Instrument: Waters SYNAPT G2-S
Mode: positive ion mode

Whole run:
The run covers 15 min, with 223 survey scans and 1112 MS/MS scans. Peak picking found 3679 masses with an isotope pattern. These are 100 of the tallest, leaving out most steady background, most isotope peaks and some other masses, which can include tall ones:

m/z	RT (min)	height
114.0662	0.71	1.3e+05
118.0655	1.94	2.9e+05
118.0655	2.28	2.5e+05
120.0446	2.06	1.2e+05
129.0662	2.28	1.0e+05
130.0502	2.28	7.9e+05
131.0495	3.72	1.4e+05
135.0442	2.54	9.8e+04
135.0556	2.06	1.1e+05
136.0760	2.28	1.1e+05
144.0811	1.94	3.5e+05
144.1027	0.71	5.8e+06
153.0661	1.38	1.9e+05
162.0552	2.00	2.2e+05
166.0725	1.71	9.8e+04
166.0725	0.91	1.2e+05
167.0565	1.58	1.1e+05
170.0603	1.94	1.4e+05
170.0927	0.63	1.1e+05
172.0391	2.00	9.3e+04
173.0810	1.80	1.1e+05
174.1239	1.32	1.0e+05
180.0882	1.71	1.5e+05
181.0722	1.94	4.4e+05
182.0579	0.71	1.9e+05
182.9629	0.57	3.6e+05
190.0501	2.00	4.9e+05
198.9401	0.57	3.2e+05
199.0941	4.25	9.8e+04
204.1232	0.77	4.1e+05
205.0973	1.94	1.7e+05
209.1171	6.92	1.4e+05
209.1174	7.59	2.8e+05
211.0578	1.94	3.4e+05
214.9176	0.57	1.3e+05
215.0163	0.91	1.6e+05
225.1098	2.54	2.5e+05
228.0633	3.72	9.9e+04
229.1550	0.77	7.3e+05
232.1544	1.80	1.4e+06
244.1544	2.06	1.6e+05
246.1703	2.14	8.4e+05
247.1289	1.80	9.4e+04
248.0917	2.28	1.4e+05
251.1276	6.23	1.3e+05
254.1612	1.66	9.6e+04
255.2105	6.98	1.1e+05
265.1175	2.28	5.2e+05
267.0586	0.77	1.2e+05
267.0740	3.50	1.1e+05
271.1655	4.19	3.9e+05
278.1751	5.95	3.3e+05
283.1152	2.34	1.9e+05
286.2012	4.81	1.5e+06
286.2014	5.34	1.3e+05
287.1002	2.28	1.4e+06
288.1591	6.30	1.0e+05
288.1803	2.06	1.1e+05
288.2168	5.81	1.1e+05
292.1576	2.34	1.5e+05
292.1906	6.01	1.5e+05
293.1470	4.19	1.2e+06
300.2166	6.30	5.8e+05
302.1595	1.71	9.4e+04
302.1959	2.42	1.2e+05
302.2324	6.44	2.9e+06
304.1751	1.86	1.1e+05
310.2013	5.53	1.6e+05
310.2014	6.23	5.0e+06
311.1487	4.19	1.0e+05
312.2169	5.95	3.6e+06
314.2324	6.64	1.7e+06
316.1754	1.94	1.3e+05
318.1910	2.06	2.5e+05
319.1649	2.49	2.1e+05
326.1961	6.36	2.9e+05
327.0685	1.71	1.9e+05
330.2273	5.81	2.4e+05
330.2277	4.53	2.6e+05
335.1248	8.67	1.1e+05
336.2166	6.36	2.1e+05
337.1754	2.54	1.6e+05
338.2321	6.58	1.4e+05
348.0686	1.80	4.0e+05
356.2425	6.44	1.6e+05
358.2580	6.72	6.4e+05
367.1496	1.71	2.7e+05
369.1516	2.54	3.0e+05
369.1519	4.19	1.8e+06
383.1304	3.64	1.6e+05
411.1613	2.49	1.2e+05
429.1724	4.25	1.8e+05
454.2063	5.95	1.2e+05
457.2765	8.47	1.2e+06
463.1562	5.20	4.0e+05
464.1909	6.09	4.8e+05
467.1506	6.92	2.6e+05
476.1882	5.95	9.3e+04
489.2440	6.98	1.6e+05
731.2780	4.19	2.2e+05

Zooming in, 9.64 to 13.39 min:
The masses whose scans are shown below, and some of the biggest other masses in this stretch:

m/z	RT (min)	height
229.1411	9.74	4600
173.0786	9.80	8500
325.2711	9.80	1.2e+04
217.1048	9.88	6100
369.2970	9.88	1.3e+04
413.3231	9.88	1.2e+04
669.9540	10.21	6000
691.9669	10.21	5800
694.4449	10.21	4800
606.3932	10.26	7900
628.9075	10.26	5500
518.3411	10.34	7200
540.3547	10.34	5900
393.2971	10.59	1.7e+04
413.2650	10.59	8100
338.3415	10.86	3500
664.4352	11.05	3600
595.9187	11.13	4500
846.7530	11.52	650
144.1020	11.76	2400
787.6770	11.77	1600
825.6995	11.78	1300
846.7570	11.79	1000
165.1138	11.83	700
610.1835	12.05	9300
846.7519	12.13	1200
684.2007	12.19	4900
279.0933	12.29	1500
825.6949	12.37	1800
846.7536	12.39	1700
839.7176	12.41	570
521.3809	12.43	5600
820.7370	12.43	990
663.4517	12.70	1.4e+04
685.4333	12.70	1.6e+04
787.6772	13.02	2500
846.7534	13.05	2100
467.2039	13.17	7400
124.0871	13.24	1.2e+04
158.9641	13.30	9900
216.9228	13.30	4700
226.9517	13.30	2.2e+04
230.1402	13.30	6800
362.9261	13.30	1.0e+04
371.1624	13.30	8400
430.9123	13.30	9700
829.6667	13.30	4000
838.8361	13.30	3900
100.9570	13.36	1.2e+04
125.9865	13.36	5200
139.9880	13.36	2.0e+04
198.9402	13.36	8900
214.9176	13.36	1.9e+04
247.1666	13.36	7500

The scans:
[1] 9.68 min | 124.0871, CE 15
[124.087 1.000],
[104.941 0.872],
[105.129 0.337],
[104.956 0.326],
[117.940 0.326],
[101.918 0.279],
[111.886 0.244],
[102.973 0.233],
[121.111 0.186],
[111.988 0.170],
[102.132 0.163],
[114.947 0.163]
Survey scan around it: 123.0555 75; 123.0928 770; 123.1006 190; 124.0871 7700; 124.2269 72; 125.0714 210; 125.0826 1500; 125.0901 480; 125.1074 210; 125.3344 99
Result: The ion is C6H10N3+. This scan alone may not settle the call. Some main peaks are unassigned, so the spectrum may be mixed.

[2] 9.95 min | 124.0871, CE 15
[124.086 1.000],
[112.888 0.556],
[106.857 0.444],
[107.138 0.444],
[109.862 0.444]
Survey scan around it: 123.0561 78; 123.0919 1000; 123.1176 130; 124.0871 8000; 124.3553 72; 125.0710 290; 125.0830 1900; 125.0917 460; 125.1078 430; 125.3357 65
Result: Tentative composition C6H10N3+. Some main peaks are unassigned, so the spectrum may be mixed.

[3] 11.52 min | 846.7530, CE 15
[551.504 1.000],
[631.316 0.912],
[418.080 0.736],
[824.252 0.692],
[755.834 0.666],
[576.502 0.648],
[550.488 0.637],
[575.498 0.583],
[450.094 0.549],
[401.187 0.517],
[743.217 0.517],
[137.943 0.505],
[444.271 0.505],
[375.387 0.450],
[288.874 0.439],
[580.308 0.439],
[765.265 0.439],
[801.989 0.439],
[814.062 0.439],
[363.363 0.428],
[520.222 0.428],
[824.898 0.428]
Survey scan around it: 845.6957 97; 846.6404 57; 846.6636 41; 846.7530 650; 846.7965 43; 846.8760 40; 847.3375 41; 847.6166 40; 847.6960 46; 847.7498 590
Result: Tentative composition C53H100NO6+. Some main peaks are unassigned, so the spectrum may be mixed.

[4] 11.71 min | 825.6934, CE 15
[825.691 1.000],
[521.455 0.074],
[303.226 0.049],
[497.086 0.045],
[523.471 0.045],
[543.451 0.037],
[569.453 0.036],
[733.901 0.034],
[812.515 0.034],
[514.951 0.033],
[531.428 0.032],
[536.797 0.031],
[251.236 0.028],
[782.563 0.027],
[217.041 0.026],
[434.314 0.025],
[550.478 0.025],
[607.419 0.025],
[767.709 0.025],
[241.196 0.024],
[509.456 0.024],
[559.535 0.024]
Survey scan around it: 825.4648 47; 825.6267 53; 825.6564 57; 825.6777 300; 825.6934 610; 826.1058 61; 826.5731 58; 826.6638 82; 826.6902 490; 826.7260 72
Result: Tentative composition C53H93O6+. Another ion of the same compound would help confirm this. The spectrum may be mixed.

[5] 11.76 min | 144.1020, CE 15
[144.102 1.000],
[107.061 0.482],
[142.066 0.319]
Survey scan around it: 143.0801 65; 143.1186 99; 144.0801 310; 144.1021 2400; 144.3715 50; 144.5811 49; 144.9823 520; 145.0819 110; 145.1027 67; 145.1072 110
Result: Tentative composition C7H14NO2+. This scan alone may not settle the call.

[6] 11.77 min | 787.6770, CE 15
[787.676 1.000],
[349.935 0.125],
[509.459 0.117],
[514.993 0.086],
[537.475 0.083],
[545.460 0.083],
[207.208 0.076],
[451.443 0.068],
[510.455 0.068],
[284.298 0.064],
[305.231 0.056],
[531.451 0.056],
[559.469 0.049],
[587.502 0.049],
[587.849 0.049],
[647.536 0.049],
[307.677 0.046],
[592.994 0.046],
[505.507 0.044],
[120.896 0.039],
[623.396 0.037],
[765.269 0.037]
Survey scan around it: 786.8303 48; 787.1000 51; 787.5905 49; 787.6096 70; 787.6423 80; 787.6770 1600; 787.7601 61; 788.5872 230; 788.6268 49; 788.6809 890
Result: Tentative composition C48H92NaO6+. Another ion of the same compound would help confirm this.

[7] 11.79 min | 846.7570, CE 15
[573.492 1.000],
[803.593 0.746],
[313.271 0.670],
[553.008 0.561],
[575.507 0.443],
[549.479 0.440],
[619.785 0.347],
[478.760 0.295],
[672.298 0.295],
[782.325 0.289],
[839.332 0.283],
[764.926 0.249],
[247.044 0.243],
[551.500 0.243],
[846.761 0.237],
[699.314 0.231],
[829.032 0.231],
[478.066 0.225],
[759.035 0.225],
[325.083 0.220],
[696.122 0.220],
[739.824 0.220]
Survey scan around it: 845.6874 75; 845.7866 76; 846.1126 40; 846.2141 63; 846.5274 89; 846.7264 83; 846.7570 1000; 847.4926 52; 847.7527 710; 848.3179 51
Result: Tentative composition C53H100NO6+. Some main peaks are unassigned, so the spectrum may be mixed.

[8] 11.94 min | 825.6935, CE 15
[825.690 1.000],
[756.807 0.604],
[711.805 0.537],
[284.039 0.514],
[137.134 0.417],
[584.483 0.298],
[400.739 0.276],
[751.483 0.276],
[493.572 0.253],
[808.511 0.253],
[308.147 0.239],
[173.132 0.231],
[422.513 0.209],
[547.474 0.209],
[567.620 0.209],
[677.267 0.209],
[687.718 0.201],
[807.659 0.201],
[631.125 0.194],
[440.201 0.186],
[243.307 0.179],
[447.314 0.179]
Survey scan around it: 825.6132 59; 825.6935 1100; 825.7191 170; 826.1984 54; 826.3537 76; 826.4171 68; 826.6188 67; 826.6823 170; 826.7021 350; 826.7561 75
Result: The ion is C51H94NaO6+. Another ion of the same compound would help confirm this. Some main peaks are unassigned, so the spectrum may be mixed.

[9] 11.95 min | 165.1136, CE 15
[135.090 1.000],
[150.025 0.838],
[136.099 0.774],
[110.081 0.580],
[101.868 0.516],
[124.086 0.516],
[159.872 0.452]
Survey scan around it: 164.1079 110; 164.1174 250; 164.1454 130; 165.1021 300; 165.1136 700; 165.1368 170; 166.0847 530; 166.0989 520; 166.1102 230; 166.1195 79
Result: The ion is C8H13N4+. This scan alone may not settle the call. The spectrum may be mixed.

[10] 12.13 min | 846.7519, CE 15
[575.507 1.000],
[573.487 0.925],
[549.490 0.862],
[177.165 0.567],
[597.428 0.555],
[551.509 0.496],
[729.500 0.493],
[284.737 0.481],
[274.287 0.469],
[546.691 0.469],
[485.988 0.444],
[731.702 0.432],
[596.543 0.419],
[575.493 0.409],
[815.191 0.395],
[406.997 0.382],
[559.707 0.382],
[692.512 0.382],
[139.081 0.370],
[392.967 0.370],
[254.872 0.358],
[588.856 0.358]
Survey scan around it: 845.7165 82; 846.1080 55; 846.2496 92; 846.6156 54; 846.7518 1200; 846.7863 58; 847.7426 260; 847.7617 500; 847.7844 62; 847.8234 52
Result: Tentative composition C53H100NO6+. Some main peaks are unassigned, so the spectrum may be mixed.

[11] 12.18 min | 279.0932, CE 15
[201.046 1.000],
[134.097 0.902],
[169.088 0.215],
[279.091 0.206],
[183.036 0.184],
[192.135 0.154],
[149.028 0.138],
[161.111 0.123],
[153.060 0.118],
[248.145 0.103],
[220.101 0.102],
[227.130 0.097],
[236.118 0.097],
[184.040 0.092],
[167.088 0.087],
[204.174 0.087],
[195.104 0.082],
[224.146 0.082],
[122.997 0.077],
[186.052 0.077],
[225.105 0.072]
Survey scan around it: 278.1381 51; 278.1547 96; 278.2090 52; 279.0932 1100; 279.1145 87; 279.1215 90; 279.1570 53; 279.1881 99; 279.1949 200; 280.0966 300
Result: The ion is C18H16OP+. This scan alone may not settle the call. Some main peaks are unassigned, so the spectrum may be mixed.

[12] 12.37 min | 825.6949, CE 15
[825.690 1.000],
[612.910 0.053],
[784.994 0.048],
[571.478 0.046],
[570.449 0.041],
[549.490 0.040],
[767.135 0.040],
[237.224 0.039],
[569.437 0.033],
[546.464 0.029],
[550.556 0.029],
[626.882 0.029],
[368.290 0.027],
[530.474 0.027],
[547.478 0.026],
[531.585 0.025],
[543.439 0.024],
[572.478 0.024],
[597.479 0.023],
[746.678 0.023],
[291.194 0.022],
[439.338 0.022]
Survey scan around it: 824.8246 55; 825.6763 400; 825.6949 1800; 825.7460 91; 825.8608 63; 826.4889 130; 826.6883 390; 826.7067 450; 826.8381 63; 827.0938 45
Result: Tentative composition C51H94NaO6+. Another ion of the same compound would help confirm this.

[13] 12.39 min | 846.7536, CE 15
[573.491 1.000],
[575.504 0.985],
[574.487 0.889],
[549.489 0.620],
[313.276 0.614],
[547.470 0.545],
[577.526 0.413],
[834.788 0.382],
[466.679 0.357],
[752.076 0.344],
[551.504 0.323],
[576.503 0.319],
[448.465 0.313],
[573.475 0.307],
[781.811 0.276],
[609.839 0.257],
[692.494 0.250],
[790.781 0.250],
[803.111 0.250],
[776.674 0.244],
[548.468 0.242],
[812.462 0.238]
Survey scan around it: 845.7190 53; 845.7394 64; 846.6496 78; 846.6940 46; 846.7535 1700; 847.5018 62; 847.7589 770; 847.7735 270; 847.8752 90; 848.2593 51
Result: The ion is C53H100NO6+.

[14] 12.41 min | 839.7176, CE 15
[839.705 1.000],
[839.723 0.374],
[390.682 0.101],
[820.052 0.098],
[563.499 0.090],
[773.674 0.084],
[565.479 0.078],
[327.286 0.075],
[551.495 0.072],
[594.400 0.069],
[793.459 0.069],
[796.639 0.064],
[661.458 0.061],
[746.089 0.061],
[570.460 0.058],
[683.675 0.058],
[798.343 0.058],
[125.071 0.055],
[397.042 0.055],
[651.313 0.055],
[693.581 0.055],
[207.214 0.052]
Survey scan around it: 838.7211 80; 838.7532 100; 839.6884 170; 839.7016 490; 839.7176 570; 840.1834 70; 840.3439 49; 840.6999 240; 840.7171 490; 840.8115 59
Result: Tentative composition C52H96NaO6+. Another ion of the same compound would help confirm this. The spectrum may be mixed.

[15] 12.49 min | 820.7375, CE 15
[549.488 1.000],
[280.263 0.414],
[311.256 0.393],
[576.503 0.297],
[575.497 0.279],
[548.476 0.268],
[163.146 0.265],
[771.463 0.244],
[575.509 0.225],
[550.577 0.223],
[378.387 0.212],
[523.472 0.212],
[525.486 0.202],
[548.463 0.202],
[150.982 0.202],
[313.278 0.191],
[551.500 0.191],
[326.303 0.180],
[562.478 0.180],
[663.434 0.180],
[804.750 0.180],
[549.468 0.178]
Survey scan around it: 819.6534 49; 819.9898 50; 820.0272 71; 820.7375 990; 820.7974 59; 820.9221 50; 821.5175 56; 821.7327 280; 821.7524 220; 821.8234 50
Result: Tentative composition C51H98NO6+. (p = 0.81).
Peak assignments: 280.263: C18H34NO+; 311.256: C19H35O3+; 326.303: C20H40NO2+; 523.472: C33H63O4+; 525.486: C33H65O4+; 549.488: C35H65O4+; 551.500: C35H67O4+; 575.509: C37H67O4+; 576.503: C36H66NO4+

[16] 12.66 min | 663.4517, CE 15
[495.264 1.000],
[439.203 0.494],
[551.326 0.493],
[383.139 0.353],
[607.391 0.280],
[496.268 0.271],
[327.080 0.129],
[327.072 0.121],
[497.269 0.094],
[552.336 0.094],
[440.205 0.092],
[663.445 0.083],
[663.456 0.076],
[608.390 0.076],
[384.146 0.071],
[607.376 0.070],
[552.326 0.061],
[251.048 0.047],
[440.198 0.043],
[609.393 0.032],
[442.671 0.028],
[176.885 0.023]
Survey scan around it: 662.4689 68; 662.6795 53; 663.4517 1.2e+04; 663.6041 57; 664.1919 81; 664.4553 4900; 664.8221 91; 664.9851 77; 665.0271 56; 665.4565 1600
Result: [M+H]+ of Tris(2,4-di-tert-butylphenyl)phosphate (C42H63O4P); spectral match. CC(C)(C)c1ccc(OP(=O)(Oc2ccc(C(C)(C)C)cc2C(C)(C)C)Oc2ccc(C(C)(C)C)cc2C(C)(C)C)c(C(C)(C)C)c1.
Peak assignments: 383.139: C22H24O4P+; 439.203: C26H32O4P+; 495.264: C30H40O4P+; 551.326: C34H48O4P+; 607.391: C38H56O4P+; 663.456: C42H64O4P+ precursor

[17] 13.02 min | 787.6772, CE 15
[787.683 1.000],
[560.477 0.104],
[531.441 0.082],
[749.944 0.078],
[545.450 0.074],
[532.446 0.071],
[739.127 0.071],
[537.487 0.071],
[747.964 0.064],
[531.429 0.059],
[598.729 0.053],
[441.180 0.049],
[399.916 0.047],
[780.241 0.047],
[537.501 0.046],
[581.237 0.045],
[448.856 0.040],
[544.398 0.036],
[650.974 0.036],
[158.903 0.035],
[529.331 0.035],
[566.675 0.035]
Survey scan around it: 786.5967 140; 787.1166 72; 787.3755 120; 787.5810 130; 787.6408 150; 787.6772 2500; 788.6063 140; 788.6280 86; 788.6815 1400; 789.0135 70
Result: Tentative composition C48H92NaO6+. Another ion of the same compound would help confirm this.

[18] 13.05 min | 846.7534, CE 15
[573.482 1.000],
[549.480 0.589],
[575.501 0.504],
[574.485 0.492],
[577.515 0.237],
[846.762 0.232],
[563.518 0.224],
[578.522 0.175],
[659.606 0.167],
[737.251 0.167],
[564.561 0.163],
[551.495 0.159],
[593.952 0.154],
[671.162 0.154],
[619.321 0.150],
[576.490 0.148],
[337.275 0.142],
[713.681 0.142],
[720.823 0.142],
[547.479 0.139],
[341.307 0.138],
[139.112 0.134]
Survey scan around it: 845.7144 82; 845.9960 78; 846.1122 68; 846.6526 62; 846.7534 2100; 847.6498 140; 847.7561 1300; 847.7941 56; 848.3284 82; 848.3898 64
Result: The ion is C53H100NO6+. (p = 0.93). Class: Glycerolipids.
Peak assignments: 139.112: C9H15O+; 337.275: C21H37O3+; 341.307: C21H41O3+; 575.501: C37H67O4+; 577.515: C37H69O4+; 713.681: C48H89O3+; 846.762: C53H100NO6+ precursor

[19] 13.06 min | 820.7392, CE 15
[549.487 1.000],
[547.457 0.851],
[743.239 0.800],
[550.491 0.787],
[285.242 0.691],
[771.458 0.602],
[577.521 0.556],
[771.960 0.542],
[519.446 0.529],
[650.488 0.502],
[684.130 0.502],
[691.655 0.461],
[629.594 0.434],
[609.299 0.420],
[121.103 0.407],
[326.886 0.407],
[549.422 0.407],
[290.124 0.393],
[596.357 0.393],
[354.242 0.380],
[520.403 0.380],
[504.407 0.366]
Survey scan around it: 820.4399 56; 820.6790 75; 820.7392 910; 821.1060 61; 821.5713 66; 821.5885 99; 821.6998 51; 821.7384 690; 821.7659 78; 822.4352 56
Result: Tentative composition C51H98NO6+. Some main peaks are unassigned, so the spectrum may be mixed.

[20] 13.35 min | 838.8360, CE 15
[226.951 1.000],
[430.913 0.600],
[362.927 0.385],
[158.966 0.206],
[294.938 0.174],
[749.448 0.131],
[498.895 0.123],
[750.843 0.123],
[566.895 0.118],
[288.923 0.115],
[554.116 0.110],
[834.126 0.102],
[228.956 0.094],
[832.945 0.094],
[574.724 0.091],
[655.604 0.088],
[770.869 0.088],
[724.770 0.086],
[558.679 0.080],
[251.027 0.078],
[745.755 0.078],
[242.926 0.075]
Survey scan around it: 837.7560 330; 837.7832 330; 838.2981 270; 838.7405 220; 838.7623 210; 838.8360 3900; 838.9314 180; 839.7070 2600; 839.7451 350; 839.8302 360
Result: Reads as salt cluster ion. This scan alone may not settle the call. (p = 0.88)

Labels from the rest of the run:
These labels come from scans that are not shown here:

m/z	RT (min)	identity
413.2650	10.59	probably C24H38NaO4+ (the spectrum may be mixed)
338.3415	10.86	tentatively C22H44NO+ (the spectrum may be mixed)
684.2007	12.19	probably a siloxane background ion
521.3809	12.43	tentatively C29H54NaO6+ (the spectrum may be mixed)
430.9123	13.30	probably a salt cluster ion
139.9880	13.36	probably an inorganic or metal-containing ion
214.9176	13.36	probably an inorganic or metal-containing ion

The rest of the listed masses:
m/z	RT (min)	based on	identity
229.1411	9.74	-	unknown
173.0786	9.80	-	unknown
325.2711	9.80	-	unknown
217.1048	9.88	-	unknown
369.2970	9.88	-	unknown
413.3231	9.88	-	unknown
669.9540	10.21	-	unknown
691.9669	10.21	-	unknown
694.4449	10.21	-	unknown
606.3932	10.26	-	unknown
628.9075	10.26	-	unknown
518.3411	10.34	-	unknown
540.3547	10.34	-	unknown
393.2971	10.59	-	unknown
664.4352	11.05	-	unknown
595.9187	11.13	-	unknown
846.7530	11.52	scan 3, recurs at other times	tentatively C53H100NO6+ (the spectrum may be mixed) (perhaps background, or a peak's tail)
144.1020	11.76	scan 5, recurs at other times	tentatively C7H14NO2+ (perhaps background, or a peak's tail)
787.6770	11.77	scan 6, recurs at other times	tentatively C48H92NaO6+ (perhaps background, or a peak's tail)
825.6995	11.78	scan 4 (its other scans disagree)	tentatively C53H93O6+ (the spectrum may be mixed)
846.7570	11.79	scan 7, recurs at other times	tentatively C53H100NO6+ (the spectrum may be mixed) (perhaps background, or a peak's tail)
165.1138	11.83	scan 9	probably C8H13N4+ (the spectrum may be mixed)
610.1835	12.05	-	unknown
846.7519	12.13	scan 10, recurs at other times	tentatively C53H100NO6+ (the spectrum may be mixed) (perhaps background, or a peak's tail)
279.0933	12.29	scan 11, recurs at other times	probably C18H16OP+ (the spectrum may be mixed) (perhaps background, or a peak's tail)
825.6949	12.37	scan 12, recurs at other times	tentatively C51H94NaO6+ (perhaps background, or a peak's tail)
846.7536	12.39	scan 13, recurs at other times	probably C53H100NO6+ (perhaps background, or a peak's tail)
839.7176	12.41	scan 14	tentatively C52H96NaO6+ (the spectrum may be mixed)
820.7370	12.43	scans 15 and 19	tentatively C51H98NO6+
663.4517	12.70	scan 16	putatively Tris(2,4-di-tert-butylphenyl)phosphate, C42H63O4P [M+H]+, usually a lab contaminant
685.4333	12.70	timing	probably [M+Na]+ of the molecule that gives 663.4517 (putatively Tris(2,4-di-tert-butylphenyl)phosphate), usually a lab contaminant
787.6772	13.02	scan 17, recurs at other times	tentatively C48H92NaO6+ (perhaps background, or a peak's tail)
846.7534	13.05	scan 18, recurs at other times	C53H100NO6+ (perhaps background, or a peak's tail)
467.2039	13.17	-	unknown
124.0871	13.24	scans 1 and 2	probably C6H10N3+ (the spectrum may be mixed)
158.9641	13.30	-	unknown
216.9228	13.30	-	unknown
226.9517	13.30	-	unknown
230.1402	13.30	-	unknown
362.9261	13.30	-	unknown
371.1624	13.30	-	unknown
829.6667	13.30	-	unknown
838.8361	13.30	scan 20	probably a salt cluster ion
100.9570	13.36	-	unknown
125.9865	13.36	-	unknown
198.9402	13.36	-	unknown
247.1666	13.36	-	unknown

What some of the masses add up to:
- At 12.70 min, 2 masses probably come from one molecule, putatively Tris(2,4-di-tert-butylphenyl)phosphate (C42H63O4P), usually a lab contaminant: 663.4517 [M+H]+ and 685.4333 [M+Na]+.